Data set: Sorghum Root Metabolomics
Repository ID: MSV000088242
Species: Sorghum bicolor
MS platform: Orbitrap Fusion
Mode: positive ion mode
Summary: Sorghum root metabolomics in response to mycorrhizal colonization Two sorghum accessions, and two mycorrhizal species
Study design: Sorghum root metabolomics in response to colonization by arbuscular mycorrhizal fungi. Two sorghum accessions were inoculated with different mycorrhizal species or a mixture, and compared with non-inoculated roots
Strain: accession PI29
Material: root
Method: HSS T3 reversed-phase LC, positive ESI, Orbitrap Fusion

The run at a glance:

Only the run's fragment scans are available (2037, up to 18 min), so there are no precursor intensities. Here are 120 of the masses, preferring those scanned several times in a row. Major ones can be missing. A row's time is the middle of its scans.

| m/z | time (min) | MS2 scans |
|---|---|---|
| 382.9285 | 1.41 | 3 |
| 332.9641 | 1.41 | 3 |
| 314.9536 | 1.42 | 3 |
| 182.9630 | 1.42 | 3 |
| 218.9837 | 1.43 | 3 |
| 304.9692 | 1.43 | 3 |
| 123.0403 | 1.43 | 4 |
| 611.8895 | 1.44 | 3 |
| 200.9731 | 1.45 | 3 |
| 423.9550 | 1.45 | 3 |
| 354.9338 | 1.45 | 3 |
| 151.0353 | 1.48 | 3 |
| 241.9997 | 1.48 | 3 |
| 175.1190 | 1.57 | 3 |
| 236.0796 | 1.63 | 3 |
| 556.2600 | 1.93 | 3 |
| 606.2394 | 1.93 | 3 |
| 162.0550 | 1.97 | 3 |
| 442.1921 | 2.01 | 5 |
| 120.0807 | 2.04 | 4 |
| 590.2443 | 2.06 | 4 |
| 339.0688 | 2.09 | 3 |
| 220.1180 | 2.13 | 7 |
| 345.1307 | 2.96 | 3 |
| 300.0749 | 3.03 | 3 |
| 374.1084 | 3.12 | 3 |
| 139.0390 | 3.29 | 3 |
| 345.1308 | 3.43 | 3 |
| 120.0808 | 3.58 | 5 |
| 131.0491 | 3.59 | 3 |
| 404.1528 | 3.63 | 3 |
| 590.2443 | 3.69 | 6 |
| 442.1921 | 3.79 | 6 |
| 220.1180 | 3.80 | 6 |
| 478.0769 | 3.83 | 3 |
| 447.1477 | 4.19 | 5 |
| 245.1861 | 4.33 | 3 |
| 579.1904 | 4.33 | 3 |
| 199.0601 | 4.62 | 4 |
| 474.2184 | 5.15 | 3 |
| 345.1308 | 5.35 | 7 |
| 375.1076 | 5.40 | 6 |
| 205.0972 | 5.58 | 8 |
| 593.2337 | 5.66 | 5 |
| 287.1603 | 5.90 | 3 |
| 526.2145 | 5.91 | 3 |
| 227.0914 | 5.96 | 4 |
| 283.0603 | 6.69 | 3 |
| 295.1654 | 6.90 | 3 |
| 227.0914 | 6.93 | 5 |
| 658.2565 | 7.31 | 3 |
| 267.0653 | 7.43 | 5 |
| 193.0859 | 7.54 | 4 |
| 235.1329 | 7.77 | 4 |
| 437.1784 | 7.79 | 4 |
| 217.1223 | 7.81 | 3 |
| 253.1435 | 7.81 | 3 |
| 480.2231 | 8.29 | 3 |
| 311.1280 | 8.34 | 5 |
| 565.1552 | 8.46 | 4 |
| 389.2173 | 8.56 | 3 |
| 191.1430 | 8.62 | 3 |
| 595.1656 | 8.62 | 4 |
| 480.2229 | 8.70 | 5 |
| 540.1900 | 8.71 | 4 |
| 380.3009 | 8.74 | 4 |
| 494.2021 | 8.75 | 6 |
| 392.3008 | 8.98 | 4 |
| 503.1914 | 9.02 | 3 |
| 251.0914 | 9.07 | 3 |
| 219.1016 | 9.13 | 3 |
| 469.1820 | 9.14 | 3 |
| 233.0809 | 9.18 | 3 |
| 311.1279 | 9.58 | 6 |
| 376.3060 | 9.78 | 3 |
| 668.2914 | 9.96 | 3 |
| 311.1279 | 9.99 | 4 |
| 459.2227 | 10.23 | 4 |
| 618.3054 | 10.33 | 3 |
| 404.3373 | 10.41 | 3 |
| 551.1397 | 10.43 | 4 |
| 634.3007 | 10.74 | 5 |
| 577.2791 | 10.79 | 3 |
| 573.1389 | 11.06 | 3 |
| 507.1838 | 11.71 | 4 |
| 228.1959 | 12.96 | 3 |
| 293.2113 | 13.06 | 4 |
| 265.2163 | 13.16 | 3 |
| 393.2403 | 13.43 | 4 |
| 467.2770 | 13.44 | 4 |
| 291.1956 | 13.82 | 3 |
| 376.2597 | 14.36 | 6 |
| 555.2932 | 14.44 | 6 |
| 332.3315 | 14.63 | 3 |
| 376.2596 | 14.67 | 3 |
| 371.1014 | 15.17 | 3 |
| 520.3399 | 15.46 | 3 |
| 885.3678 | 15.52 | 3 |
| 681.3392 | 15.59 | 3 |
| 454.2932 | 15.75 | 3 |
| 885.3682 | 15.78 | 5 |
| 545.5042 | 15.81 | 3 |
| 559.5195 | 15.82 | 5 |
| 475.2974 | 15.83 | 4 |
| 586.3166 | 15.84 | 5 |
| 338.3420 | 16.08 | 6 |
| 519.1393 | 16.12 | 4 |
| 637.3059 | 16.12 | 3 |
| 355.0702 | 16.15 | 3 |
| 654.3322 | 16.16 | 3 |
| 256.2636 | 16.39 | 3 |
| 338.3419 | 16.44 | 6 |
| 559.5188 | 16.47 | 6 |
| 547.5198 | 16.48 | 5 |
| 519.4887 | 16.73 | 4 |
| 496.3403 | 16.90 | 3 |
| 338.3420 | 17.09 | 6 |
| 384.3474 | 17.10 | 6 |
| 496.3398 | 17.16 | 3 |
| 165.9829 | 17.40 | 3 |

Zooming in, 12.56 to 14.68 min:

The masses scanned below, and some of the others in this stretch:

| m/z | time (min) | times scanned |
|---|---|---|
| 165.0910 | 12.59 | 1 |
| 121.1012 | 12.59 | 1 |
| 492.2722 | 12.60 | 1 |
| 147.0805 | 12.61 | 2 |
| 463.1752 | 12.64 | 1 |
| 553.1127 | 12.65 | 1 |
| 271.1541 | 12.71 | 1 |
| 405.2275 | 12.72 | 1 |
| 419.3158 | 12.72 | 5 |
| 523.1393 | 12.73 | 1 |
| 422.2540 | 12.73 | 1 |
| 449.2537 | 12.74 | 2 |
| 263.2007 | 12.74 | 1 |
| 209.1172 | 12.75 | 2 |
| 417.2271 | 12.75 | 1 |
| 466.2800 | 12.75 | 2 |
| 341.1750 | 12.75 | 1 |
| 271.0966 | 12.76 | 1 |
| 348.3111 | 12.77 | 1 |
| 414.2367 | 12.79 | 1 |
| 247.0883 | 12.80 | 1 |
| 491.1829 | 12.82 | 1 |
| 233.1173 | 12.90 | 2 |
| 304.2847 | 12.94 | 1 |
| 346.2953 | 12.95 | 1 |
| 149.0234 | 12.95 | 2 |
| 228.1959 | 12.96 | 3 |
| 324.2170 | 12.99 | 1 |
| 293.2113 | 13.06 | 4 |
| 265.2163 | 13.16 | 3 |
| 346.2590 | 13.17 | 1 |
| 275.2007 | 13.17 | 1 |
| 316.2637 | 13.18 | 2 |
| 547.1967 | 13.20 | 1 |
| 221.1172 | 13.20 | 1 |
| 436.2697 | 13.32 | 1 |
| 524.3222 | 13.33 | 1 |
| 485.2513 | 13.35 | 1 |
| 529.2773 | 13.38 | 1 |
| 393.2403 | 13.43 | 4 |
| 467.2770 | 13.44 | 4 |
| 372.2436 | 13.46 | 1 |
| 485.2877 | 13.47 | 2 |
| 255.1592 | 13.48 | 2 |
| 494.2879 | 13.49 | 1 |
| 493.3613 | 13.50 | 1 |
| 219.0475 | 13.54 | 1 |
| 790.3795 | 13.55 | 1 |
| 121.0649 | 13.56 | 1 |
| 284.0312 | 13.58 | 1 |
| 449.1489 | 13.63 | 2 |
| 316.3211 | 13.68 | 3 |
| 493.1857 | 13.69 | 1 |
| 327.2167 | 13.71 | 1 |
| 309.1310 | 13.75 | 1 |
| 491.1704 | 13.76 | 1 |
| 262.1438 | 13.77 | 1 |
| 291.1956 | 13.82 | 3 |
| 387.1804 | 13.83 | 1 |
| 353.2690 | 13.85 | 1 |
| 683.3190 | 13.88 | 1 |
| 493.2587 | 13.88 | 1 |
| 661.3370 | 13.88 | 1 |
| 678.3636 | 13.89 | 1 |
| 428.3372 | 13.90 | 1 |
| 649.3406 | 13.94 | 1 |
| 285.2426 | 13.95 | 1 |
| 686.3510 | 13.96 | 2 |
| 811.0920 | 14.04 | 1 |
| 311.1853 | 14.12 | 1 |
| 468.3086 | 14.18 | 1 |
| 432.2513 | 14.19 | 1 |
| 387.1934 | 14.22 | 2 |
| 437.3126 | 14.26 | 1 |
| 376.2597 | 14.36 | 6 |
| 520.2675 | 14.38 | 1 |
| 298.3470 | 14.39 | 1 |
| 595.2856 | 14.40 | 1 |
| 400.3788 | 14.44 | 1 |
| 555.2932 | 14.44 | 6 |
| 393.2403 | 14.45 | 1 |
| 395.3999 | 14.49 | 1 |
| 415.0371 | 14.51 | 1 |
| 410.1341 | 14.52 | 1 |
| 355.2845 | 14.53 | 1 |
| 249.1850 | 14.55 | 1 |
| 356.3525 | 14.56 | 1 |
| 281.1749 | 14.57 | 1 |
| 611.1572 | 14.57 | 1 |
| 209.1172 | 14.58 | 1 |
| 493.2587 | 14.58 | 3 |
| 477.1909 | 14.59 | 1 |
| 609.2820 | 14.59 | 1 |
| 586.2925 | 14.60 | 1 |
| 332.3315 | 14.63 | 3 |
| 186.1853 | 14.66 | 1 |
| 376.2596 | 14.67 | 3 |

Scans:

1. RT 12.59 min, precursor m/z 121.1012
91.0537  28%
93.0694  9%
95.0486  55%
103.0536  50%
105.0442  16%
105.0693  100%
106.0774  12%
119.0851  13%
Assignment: Composition C9H13+; not identified further.
Peak assignments:
m/z 91.0537 C7H7+ (loss of C2H6)
m/z 93.0694 C7H9+ (loss of C2H4)
m/z 105.0693 C8H9+ (loss of CH4)
m/z 106.0774 C8H10+•

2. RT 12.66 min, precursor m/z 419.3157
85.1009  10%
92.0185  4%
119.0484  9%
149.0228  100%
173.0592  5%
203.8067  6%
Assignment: Composition C26H43O4+; not identified further. Class: Benzene and substituted derivatives.
Peak assignments:
m/z 85.1009 C6H13+
m/z 119.0484 C8H7O+
m/z 149.0228 C8H5O3+
m/z 173.0592 C11H9O2+

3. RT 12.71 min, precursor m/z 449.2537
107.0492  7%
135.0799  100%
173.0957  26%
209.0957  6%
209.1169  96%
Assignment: Likely formula C25H36O7 ([M+H]+, ion C25H37O7+). Class: Benzene and substituted derivatives.
Peak assignments:
m/z 107.0492 C7H7O+
m/z 135.0799 C9H11O+
m/z 173.0957 C12H13O+
m/z 209.0957 C15H13O+
m/z 209.1169 C12H17O3+
Ranked candidates for C25H36O7 [M+H]+:
CC(C)(c1ccc(OCC(O)CO)cc1)c1ccc(OCC(O)COCCCCO)cc1 (in silico): 11%
none of these: 89%

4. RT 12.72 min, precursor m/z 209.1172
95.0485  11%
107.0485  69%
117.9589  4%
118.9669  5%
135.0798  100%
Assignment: Composition C12H17O3+; not identified further.
Peak assignments:
m/z 95.0485 C6H7O+
m/z 107.0485 C7H7O+
m/z 135.0798 C9H11O+ (loss of C3H6O2)

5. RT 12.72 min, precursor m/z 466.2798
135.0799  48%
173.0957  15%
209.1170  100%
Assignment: Comes out with scan 3, and together they fit one molecule, C25H36O7, as [M+H]+ there and [M+NH4]+ here. So this ion is probably C25H40NO7+.
Peak assignments:
m/z 135.0799 C9H11O+
m/z 173.0957 C12H13O+
m/z 209.1170 C12H17O3+

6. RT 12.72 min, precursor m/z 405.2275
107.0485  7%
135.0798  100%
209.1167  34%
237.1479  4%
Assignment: Likely formula C23H32O6 ([M+H]+, ion C23H33O6+). Class: Benzene and substituted derivatives.
Peak assignments:
m/z 107.0485 C7H7O+
m/z 135.0798 C9H11O+
m/z 209.1167 C12H17O3+
m/z 237.1479 C14H21O3+
Ranked candidates for C23H32O6 [M+H]+:
CCOCC(O)COc1ccc(C(C)(C)c2ccc(OCC(O)CO)cc2)cc1: 48%
COCC(COc1ccc(C(C)(C)c2ccc(OCC(O)CO)cc2)cc1)OC (in silico): 3%
none of these: 49%

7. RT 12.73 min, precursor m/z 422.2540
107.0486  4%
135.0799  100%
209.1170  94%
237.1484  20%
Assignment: Elutes with scan 6, and together they fit one molecule, C23H32O6, as [M+H]+ there and [M+NH4]+ here. Tentatively CCOCC(O)COc1ccc(C(C)(C)c2ccc(OCC(O)CO)cc2)cc1 (C23H32O6, [M+NH4]+). Class: Benzene and substituted derivatives.
Peak assignments:
m/z 107.0486 C7H7O+
m/z 135.0799 C9H11O+
m/z 209.1170 C12H17O3+
m/z 237.1484 C14H21O3+
Ranked candidates for C23H32O6 [M+NH4]+:
CCOCC(O)COc1ccc(C(C)(C)c2ccc(OCC(O)CO)cc2)cc1: 56%
none of these: 44%

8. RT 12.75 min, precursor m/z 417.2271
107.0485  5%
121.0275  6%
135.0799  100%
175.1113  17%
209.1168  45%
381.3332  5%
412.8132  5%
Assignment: Composition C24H33O6+; not identified further.
Peak assignments:
m/z 107.0485 C7H7O+
m/z 121.0275 C7H5O2+
m/z 135.0799 C9H11O+
m/z 175.1113 C12H15O+
m/z 209.1168 C12H17O3+

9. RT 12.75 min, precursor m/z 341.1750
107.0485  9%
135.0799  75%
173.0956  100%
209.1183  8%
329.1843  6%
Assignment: Best ion formula, uncertain: C21H25O4+.
Peak assignments:
m/z 107.0485 C7H7O+
m/z 135.0799 C9H11O+
m/z 173.0956 C12H13O+
Ranked candidates for C21H24O4 [M+H]+:
Bisphenol A diglycidyl ether, CC(C)(c1ccc(OCC2CO2)cc1)c1ccc(OCC2CO2)cc1: 14%
none of these: 86%

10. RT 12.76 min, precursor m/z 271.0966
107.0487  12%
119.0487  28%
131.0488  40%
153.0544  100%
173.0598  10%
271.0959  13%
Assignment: Likely formula C16H14O4 ([M+H]+, ion C16H15O4+). Class: Isoflavonoids.
Peak assignments:
m/z 107.0487 C7H7O+
m/z 119.0487 C8H7O+
m/z 131.0488 C9H7O+
m/z 153.0544 C8H9O3+
m/z 173.0598 C11H9O2+ (loss of C5H6O2)
m/z 271.0959 C16H15O4+ precursor

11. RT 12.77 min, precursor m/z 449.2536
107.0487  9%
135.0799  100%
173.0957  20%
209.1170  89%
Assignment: Likely formula C25H36O7 ([M+H]+, ion C25H37O7+). Class: Benzene and substituted derivatives.
Peak assignments:
m/z 107.0487 C7H7O+
m/z 135.0799 C9H11O+
m/z 173.0957 C12H13O+
m/z 209.1170 C12H17O3+
Ranked candidates for C25H36O7 [M+H]+:
CC(C)(c1ccc(OCC(O)CO)cc1)c1ccc(OCC(O)COCCCCO)cc1 (in silico): 11%
none of these: 89%

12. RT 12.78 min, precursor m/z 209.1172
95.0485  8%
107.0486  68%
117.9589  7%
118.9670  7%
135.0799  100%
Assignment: Composition C12H17O3+; not identified further.
Peak assignments:
m/z 95.0485 C6H7O+
m/z 107.0486 C7H7O+
m/z 135.0799 C9H11O+ (loss of C3H6O2)

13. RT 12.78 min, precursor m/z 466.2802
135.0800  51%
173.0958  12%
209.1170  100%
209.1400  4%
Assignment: Comes out with scan 3, and together they fit one molecule, C25H36O7, as [M+H]+ there and [M+NH4]+ here. So this ion is probably C25H40NO7+.
Peak assignments:
m/z 135.0800 C9H11O+
m/z 173.0958 C12H13O+
m/z 209.1170 C12H17O3+

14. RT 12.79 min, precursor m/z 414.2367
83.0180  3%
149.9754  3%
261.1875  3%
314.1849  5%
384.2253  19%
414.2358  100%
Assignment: Likely formula C21H33N3O4 ([M+Na]+, ion C21H33N3NaO4+). Another ion of the same compound would help confirm this.
Peak assignments:
m/z 314.1849 C18H24N3O2+
m/z 384.2253 C20H31N3NaO3+ (loss of CH2O)
m/z 414.2358 C21H33N3NaO4+ precursor

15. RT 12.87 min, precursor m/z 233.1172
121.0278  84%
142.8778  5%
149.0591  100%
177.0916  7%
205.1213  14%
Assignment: Composition C14H17O3+; not identified further. Class: Organooxygen compounds.
Peak assignments:
m/z 121.0278 C7H5O2+
m/z 149.0591 C9H9O2+ (loss of C5H8O)
m/z 205.1213 C13H17O2+ (loss of CO)

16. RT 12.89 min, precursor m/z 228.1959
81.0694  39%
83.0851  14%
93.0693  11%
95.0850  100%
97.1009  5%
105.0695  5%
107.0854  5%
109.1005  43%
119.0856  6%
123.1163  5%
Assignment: Composition C13H26NO2+; not identified further.
Peak assignments:
m/z 81.0694 C6H9+
m/z 83.0851 C6H11+
m/z 93.0693 C7H9+
m/z 95.0850 C7H11+
m/z 97.1009 C7H13+
m/z 105.0695 C8H9+
m/z 107.0854 C8H11+
m/z 109.1005 C8H13+
m/z 119.0856 C9H11+
m/z 123.1163 C9H15+

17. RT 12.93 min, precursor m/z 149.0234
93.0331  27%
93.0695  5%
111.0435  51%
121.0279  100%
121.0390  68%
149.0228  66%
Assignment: Composition C8H5O3+; not identified further. May be an in-source fragment.
Peak assignments:
m/z 93.0331 C6H5O+ (loss of C2O2)
m/z 121.0279 C7H5O2+ (loss of CO)
m/z 149.0228 C8H5O3+ precursor

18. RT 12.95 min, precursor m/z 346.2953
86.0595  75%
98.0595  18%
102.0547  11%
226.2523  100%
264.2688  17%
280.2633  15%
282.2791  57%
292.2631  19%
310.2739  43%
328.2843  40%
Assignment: Likely formula C19H39NO4 ([M+H]+, ion C19H40NO4+).
Peak assignments:
m/z 86.0595 C4H8NO+
m/z 98.0595 C5H8NO+
m/z 102.0547 C4H8NO2+
m/z 226.2523 C15H32N+
m/z 292.2631 C19H34NO+ (loss of 3 H2O)
Ranked candidates for C19H39NO4 [M+H]+:
CCCCCCCCCCCCCC(O)C1NC(CO)C(O)C1O: 41%
2-(hydroxymethyl)-1-tridecylpiperidine-3,4,5-triol, CCCCCCCCCCCCCN1CC(O)C(O)C(O)C1CO: 5%
batzellaside C, CCCCCCCCCCCC(O)CC1CC(O)C(O)C(CO)N1: 4%
CCCCCCCCCCCCC(O)C1C(O)C(O)C(CO)N1C (in silico): 3%
none of these: 47%

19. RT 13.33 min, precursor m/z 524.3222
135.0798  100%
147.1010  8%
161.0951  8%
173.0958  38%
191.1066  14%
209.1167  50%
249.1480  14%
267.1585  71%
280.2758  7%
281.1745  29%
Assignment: Small ions: 161.0951 C11H13O+, 147.1010 C7H15O3+, 135.0798 C9H11O+. Formula: undetermined. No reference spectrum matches.

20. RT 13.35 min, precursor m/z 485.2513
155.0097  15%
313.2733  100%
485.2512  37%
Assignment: Best ion formula, uncertain: C21H42O10P+.
Peak assignments:
m/z 155.0097 C3H8O5P+
m/z 313.2733 C19H37O3+
m/z 485.2512 C21H42O10P+ precursor

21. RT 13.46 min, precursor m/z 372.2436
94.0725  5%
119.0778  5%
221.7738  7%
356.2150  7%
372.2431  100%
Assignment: Best ion formula, uncertain: C25H30N3+.

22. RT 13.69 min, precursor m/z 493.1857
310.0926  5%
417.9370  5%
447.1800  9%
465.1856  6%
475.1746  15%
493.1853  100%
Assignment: Best ion formula, uncertain: C28H29O8+.

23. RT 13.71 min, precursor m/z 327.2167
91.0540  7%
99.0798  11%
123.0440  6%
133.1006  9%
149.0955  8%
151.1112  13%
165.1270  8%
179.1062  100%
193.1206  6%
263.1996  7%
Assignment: Composition C18H31O5+; not identified further.
Peak assignments:
m/z 91.0540 C7H7+
m/z 99.0798 C6H11O+
m/z 123.0440 C7H7O2+
m/z 133.1006 C10H13+
m/z 149.0955 C10H13O+
m/z 151.1112 C10H15O+
m/z 165.1270 C11H17O+
m/z 179.1062 C11H15O2+
m/z 193.1206 C12H17O2+
m/z 263.1996 C17H27O2+ (loss of CH2O2 + H2O)

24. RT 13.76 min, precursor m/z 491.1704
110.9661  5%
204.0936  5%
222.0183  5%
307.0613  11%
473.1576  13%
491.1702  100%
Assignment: Formula C22H33FN4OS2 ([M+K]+), rings plus double bonds: 8. No structure assigned.
Peak assignments:
m/z 110.9661 C3H4KS+
m/z 204.0936 C13H13FO+•
m/z 307.0613 C16H16FOS2+
m/z 473.1576 C22H31FKN4S2+ (loss of H2O)
m/z 491.1702 C22H33FKN4OS2+ precursor

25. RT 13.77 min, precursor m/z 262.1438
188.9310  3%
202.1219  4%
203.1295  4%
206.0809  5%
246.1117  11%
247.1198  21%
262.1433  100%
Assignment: Likely formula C15H19NO3 ([M+H]+, ion C15H20NO3+).
Peak assignments:
m/z 202.1219 C13H16NO+ (loss of C2H4O2)
m/z 203.1295 C13H17NO+•
m/z 206.0809 C11H12NO3+ (loss of C4H8)
m/z 246.1117 C14H16NO3+ (loss of CH4)
m/z 247.1198 C14H17NO3+•
m/z 262.1433 C15H20NO3+ precursor

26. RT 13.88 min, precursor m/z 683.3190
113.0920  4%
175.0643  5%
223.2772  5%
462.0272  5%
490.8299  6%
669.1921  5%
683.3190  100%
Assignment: Composition C39H48NaO9+; not identified further. Another ion of the same compound would help confirm this.

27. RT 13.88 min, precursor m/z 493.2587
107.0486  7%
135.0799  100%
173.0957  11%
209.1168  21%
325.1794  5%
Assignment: Composition C30H37O6+; not identified further.
Peak assignments:
m/z 107.0486 C7H7O+
m/z 135.0799 C9H11O+
m/z 173.0957 C12H13O+
m/z 209.1168 C12H17O3+
m/z 325.1794 C21H25O3+

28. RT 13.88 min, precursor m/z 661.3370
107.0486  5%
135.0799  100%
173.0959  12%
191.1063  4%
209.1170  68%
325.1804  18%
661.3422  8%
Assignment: Tentatively CC(C)(c1ccc(OCC(O)CO)cc1)c1ccc(OCC(O)COc2ccc(C(C)(C)c3ccc(OCC(O)CO)cc3)cc2)cc1 (C39H48O9, [M+H]+). Class: Benzene and substituted derivatives.
Peak assignments:
m/z 107.0486 C7H7O+
m/z 135.0799 C9H11O+
m/z 173.0959 C12H13O+
m/z 191.1063 C12H15O2+
m/z 209.1170 C12H17O3+
m/z 661.3422 C39H49O9+ precursor
Ranked candidates for C39H48O9 [M+H]+:
CC(C)(c1ccc(OCC(O)CO)cc1)c1ccc(OCC(O)COc2ccc(C(C)(C)c3ccc(OCC(O)CO)cc3)cc2)cc1: 66%
COC(O)COc1ccc(C(C)(C)c2ccc(OCC(O)COc3ccc(C(C)(C)c4ccc(OCC(O)OC)cc4)cc3)cc2)cc1: 11%
none of these: 23%

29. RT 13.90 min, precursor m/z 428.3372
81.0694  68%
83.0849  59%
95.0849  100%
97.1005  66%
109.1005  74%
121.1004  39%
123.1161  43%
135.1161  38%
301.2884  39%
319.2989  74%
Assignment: Composition C24H46NO5+; not identified further.
Peak assignments:
m/z 81.0694 C6H9+
m/z 83.0849 C6H11+
m/z 95.0849 C7H11+
m/z 97.1005 C7H13+
m/z 109.1005 C8H13+
m/z 121.1004 C9H13+
m/z 123.1161 C9H15+
m/z 135.1161 C10H15+
m/z 301.2884 C22H37+
m/z 319.2989 C22H39O+

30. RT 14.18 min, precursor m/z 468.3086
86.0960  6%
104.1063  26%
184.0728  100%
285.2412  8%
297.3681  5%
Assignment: LPC 14:0, C22H46NO7P, [M+H]+; lysophosphatidylcholine by its class-specific fragments. Branching and the place of the chain on the backbone are not determined.
Peak assignments:
m/z 86.0960 C5H12N+
m/z 104.1063 C5H14NO+
m/z 184.0728 C5H15NO4P+
m/z 285.2412 C17H33O3+

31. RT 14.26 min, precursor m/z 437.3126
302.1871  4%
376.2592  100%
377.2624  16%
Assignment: Ranked ion formulas (unconfirmed): C23H41N4O4+, score 0.33. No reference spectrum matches.

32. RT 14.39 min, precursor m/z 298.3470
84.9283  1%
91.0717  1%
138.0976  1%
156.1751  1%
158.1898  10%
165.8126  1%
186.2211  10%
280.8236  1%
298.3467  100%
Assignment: Composition C20H44N+; not identified further. Class: Organonitrogen compounds.
Peak assignments:
m/z 158.1898 C10H24N+
m/z 186.2211 C12H28N+
m/z 298.3467 C20H44N+ precursor

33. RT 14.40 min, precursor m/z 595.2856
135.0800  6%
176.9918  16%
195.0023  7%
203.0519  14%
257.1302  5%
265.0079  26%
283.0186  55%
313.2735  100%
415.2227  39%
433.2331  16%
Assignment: Composition C25H49NaO12P+; not identified further.

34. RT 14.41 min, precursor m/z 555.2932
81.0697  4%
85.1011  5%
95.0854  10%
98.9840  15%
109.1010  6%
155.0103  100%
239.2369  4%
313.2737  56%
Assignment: Probably LPI 16:0, C25H49O12P, as [M+H-H2O]+.
Peak assignments:
m/z 81.0697 C6H9+
m/z 85.1011 C6H13+
m/z 95.0854 C7H11+
m/z 98.9840 H4O4P+
m/z 109.1010 C8H13+
m/z 155.0103 C3H8O5P+
m/z 239.2369 C16H31O+

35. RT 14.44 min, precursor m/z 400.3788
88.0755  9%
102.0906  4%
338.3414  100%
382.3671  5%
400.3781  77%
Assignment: Composition C24H50NO3+; not identified further.

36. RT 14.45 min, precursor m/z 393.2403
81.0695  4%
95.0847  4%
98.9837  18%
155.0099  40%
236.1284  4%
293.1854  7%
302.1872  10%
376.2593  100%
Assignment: Best ion formula, uncertain: C21H38KO4+. Another ion of the same compound would help confirm this. Much of the strong signal is not assigned to this ion.

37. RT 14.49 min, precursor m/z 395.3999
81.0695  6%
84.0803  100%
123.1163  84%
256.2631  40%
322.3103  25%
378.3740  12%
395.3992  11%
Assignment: [M+H]+ of C25H50N2O; probably N-(2,2,6,6-tetramethylpiperidin-4-yl)hexadecanamide, CCCCCCCCCCCCCCCC(=O)NC1CC(C)(C)NC(C)(C)C1 or a near isomer.
Peak assignments:
m/z 81.0695 C6H9+
m/z 84.0803 C5H10N+
m/z 123.1163 C9H15+
m/z 256.2631 C16H34NO+
m/z 395.3992 C25H51N2O+ precursor

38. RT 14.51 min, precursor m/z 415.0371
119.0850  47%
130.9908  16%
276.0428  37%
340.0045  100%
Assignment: Mass differences fit C2H5NO2 to 340.0045. Small ions: 119.0850 C9H11+. Formula: undetermined. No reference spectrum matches.

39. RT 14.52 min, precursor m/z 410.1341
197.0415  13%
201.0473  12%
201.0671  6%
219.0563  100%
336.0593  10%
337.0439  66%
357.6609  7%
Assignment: Best ion formula, uncertain: C23H25NO2PS+.
Peak assignments:
m/z 219.0563 C12H12O2P+
m/z 337.0439 C19H14O2PS+ (loss of C4H11N)
Ranked candidates for C23H24NO2PS [M+H]+:
CCCCNC(=O)c1ccccc1SP(=O)(c1ccccc1)c1ccccc1 (in silico): 13%
none of these: 87%

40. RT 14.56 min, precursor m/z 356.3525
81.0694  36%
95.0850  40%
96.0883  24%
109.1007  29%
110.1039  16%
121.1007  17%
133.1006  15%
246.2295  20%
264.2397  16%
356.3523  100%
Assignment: Best ion formula, uncertain: C22H46NO2+.
Peak assignments:
m/z 81.0694 C6H9+
m/z 95.0850 C7H11+
m/z 109.1007 C8H13+
m/z 121.1007 C9H13+
m/z 133.1006 C10H13+
m/z 356.3523 C22H46NO2+ precursor

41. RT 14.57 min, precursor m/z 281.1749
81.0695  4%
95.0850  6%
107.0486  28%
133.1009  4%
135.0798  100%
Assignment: Composition C16H25O4+; not identified further.
Peak assignments:
m/z 81.0695 C6H9+
m/z 95.0850 C7H11+
m/z 107.0486 C7H7O+
m/z 133.1009 C10H13+
m/z 135.0798 C9H11O+

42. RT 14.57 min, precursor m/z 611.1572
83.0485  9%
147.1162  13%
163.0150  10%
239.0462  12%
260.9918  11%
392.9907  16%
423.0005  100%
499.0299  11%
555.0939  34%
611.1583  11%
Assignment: Small ions: 147.1162 C11H15+, 83.0485 C5H7O+. Formula: undetermined. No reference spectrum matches.

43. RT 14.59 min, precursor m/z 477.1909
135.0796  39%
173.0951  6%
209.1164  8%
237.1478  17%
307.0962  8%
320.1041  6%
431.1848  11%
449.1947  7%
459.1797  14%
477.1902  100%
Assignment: Mass differences fit CO to 449.1947. Small ions: 173.0951 C12H13O+, 135.0796 C9H11O+. Ranked ion formulas (unconfirmed): C29H25N4O3+, score 0.11; C23H34NaO7S+, score 0.09. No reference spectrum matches.

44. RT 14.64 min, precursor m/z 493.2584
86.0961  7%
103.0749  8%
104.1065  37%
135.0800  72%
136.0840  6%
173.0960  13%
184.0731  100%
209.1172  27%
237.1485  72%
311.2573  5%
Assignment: Small ions: 135.0800 C9H11O+, 104.1065 C5H14NO+, 103.0749 C5H11O2+, 86.0961 C5H12N+. Often a marker: 104.1065 (choline); isomers are possible. Formula: undetermined. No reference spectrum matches.

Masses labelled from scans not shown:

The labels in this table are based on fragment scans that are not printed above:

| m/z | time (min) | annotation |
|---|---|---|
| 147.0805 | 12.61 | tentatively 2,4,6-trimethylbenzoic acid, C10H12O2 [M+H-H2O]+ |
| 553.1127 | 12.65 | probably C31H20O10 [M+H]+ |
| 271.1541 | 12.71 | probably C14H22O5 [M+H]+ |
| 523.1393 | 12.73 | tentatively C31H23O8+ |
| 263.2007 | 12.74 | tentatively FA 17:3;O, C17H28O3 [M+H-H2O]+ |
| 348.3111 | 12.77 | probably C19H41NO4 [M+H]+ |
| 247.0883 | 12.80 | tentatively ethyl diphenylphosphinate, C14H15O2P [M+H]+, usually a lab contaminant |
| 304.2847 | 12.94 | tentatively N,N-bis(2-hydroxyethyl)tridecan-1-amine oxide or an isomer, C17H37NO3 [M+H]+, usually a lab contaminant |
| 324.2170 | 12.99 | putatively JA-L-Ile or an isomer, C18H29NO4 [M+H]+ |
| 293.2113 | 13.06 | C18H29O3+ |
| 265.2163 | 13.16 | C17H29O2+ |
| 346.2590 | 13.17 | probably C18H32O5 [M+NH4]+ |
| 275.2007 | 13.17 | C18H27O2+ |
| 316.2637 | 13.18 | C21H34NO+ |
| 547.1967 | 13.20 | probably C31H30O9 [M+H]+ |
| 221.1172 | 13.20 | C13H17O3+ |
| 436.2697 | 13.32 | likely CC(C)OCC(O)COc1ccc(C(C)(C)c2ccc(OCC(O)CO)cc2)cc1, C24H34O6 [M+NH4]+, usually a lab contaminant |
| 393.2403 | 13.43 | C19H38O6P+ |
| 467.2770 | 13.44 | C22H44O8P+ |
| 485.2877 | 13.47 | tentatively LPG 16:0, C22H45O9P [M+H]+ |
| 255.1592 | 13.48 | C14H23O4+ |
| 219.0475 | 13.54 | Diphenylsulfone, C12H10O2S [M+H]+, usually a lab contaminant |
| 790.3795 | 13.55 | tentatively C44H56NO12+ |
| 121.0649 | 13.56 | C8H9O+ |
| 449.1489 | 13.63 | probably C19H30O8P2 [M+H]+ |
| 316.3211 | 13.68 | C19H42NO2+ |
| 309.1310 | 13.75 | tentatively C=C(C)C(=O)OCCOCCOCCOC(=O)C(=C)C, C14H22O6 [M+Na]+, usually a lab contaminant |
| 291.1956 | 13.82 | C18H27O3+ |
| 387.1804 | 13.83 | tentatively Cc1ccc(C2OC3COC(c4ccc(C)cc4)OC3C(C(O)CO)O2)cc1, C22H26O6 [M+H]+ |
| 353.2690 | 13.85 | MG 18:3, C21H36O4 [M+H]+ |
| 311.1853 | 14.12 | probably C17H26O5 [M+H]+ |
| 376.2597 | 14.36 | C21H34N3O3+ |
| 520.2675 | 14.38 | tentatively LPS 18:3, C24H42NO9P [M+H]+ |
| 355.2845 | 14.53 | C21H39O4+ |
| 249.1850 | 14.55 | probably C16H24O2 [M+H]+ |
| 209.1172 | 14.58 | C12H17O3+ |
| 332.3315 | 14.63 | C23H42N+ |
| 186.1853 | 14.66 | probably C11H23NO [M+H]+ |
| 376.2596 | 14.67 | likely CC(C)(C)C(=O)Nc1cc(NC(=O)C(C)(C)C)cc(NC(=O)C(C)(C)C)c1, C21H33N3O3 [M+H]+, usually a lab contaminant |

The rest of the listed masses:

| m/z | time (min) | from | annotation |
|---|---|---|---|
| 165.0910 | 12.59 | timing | probably [M+H]+ of the molecule that gives 147.0805 (tentatively 2,4,6-trimethylbenzoic acid) |
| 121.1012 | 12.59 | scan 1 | C9H13+ |
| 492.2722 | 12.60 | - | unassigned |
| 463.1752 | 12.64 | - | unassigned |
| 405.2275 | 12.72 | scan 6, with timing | probably [M+H]+ of the molecule that gives 422.2540 (C23H32O6) |
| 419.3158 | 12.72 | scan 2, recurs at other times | C26H43O4+ (perhaps background, or a peak's tail) |
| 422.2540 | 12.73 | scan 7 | tentatively CCOCC(O)COc1ccc(C(C)(C)c2ccc(OCC(O)CO)cc2)cc1, C23H32O6 [M+NH4]+ |
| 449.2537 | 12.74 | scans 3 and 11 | probably C25H36O7 [M+H]+ |
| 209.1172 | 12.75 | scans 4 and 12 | C12H17O3+ |
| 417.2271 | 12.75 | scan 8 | C24H33O6+ |
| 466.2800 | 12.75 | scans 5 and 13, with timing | probably [M+NH4]+ of the molecule that gives 449.2537 (C25H36O7) |
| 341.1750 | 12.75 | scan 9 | tentatively C21H25O4+ |
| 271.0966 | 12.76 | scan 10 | probably C16H14O4 [M+H]+ |
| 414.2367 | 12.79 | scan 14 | probably C21H33N3O4 [M+Na]+ |
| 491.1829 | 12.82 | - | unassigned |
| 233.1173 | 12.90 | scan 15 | C14H17O3+ |
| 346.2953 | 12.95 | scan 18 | probably C19H39NO4 [M+H]+ |
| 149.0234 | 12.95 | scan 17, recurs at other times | C8H5O3+ (perhaps background, or a peak's tail) |
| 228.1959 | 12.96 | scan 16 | C13H26NO2+ |
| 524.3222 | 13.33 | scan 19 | unassigned |
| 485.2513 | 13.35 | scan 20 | tentatively C21H42O10P+ |
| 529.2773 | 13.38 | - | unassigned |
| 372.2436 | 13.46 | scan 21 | tentatively C25H30N3+ |
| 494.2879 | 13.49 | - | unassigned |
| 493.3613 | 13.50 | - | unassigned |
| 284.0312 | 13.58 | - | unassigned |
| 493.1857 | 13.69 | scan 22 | tentatively C28H29O8+ |
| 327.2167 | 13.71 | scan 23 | C18H31O5+ |
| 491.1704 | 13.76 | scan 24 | probably C22H33FN4OS2 [M+K]+ |
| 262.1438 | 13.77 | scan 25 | probably C15H19NO3 [M+H]+ |
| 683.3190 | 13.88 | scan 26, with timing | probably [M+Na]+ of the molecule that gives 661.3370 (C39H48O9), usually a lab contaminant |
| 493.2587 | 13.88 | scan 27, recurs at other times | C30H37O6+ (perhaps background, or a peak's tail) |
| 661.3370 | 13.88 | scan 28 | tentatively CC(C)(c1ccc(OCC(O)CO)cc1)c1ccc(OCC(O)COc2ccc(C(C)(C)c3ccc(OCC(O)CO)cc3)cc2)cc1, C39H48O9 [M+H]+, usually a lab contaminant |
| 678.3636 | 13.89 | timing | probably [M+NH4]+ of the molecule that gives 661.3370 (C39H48O9), usually a lab contaminant |
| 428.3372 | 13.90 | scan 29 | C24H46NO5+ |
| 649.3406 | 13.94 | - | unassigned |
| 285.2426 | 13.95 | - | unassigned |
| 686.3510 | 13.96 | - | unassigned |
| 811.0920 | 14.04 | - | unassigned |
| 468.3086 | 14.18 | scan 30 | LPC 14:0, C22H46NO7P [M+H]+ |
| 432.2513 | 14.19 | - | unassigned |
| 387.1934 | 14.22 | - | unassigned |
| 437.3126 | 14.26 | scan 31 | unassigned |
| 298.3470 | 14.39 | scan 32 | C20H44N+ |
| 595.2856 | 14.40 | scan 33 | probably C25H49NaO12P+ |
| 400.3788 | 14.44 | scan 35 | probably C24H50NO3+ |
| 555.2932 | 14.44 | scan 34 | likely LPI 16:0, C25H49O12P [M+H-H2O]+ |
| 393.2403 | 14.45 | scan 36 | tentatively C21H38KO4+ (the spectrum may be mixed) |
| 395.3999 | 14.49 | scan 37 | likely N-(2,2,6,6-tetramethylpiperidin-4-yl)hexadecanamide or an isomer, C25H50N2O [M+H]+, usually a lab contaminant |
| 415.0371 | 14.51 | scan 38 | unassigned |
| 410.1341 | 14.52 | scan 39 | tentatively C23H25NO2PS+ |
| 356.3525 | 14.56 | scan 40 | tentatively C22H46NO2+ |
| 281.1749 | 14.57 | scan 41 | C16H25O4+ |
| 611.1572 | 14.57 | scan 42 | unassigned |
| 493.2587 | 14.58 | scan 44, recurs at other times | unassigned (perhaps background, or a peak's tail) |
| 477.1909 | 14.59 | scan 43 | unassigned |
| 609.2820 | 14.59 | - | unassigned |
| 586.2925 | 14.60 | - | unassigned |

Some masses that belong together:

- At 12.61 min, 2 masses probably come from one molecule, tentatively 2,4,6-trimethylbenzoic acid (C10H12O2): 147.0805 [M+H-H2O]+ and 165.0910 [M+H]+.
- At 12.73 min, 2 masses probably come from one molecule, tentatively CCOCC(O)COc1ccc(C(C)(C)c2ccc(OCC(O)CO)cc2)cc1 (C23H32O6): 422.2540 [M+NH4]+ and 405.2275 [M+H]+.
- At 12.74 min, 2 masses probably come from one molecule, C25H36O7: 449.2537 [M+H]+ and 466.2800 [M+NH4]+.
- At 13.88 min, 3 masses probably come from one molecule, tentatively CC(C)(c1ccc(OCC(O)CO)cc1)c1ccc(OCC(O)COc2ccc(C(C)(C)c3ccc(OCC(O)CO)cc3)cc2)cc1 (C39H48O9), usually a lab contaminant: 661.3370 [M+H]+, 683.3190 [M+Na]+ and 678.3636 [M+NH4]+.